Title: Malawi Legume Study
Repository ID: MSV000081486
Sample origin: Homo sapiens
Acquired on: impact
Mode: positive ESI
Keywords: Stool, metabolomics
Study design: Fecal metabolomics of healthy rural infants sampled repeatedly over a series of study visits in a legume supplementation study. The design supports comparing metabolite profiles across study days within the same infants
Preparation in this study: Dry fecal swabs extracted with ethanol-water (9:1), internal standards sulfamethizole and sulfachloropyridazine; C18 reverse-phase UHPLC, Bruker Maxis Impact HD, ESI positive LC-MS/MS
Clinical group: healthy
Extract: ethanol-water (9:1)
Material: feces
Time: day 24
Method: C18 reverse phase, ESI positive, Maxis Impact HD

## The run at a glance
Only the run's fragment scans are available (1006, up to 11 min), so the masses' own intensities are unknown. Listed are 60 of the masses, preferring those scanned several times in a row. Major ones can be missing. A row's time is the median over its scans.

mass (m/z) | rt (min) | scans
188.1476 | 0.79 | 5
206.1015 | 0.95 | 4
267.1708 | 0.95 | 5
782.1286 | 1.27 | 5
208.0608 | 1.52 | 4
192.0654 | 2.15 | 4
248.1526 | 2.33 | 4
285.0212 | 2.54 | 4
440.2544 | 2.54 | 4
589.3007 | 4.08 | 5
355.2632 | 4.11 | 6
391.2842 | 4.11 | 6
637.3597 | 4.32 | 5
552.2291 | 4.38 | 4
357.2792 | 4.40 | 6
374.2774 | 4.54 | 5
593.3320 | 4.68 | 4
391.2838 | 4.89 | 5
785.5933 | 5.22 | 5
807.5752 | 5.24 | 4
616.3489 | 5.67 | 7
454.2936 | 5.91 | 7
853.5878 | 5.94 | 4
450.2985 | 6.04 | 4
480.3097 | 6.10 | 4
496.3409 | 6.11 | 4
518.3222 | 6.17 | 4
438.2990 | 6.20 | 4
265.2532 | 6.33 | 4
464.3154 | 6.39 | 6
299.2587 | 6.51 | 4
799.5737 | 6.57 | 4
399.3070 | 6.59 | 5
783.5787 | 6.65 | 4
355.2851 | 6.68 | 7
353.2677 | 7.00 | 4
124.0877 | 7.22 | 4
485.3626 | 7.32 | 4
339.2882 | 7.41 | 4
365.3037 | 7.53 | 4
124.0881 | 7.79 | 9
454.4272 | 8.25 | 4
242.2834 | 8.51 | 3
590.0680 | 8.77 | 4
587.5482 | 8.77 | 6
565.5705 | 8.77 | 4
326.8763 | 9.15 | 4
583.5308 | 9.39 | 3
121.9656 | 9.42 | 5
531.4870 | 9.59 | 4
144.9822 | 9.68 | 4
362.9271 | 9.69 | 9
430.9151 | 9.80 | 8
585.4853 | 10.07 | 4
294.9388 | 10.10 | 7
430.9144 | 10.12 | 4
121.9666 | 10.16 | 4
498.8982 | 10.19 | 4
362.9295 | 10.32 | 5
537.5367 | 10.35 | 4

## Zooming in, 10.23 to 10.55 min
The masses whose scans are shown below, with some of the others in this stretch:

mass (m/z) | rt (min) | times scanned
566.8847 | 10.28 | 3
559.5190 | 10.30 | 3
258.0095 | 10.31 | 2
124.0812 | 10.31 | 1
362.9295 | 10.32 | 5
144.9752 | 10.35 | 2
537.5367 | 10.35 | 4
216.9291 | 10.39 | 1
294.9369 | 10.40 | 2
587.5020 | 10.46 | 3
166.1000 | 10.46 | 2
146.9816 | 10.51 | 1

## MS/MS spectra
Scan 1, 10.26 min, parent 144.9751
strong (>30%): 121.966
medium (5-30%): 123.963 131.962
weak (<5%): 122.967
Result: Reads as inorganic or metal-containing ion. Estimated probability 0.80.

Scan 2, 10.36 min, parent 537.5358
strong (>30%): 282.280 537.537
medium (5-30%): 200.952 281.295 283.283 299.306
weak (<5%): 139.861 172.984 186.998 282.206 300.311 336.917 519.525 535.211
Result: [M+H]+ of C34H68N2O2; a weak lead is N-[2-(hexadecanoylamino)ethyl]hexadecanamide, CCCCCCCCCCCCCCCC(=O)NCCNC(=O)CCCCCCCCCCCCCCC or something close to it. Estimated probability 0.59. Class: Fatty Acyls. A better scan would help confirm this.
Fragment ions: 281.295 = C18H37N2+; 282.280 = C18H36NO+; 299.306 = C18H39N2O+; 519.525 = C34H67N2O+; 537.537 = precursor

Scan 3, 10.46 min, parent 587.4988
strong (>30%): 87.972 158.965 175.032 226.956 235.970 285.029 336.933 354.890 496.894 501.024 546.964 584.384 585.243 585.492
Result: Ion formula probably C36H68NaO4+. Another ion of the same compound would help confirm this.

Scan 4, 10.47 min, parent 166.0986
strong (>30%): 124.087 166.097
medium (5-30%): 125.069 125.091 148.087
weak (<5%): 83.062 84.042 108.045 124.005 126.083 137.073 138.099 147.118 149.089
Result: Ion C8H12N3O+, likely [M+H]+ of C8H11N3O; structure open. A better scan would help confirm this. Estimated probability 0.77.
Candidates for C8H11N3O [M+H]+, with the chance of each: N-(2,5-dimethylpyrimidin-4-yl)acetamide, CC(=O)Nc1nc(C)ncc1C (in silico) (0.07); CC(=O)Nc1cnc(C)nc1C (in silico) (0.03); CC(=O)Nc1nc(C)cnc1C (in silico) (0.03); not listed (0.87)
Fragment ions: 124.087 = C6H10N3+; 148.087 = C8H10N3+; 166.097 = precursor

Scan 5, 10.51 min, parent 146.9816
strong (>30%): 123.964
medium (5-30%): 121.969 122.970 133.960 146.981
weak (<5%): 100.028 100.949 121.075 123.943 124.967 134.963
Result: Reads as inorganic or metal-containing ion. Estimated probability 0.80.

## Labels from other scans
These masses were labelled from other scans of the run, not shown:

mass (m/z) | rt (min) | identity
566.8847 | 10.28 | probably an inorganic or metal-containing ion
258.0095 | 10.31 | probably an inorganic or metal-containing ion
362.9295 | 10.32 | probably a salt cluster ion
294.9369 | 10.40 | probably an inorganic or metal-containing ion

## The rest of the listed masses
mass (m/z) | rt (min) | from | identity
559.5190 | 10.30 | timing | probably [M+Na]+ of the molecule that gives 537.5367 (tentatively N-[2-(hexadecanoylamino)ethyl]hexadecanamide or an isomer), usually a lab contaminant
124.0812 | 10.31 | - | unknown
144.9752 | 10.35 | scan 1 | probably an inorganic or metal-containing ion
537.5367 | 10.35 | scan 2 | tentatively N-[2-(hexadecanoylamino)ethyl]hexadecanamide or an isomer, C34H68N2O2 [M+H]+, usually a lab contaminant
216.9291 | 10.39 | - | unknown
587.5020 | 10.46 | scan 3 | tentatively C36H68NaO4+
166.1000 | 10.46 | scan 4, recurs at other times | probably C8H11N3O [M+H]+ (perhaps background, or a peak's tail)
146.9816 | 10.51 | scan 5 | probably an inorganic or metal-containing ion

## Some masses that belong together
- At 10.35 min, 2 masses probably come from one molecule, tentatively N-[2-(hexadecanoylamino)ethyl]hexadecanamide or an isomer (C34H68N2O2), usually a lab contaminant: 537.5367 [M+H]+ and 559.5190 [M+Na]+.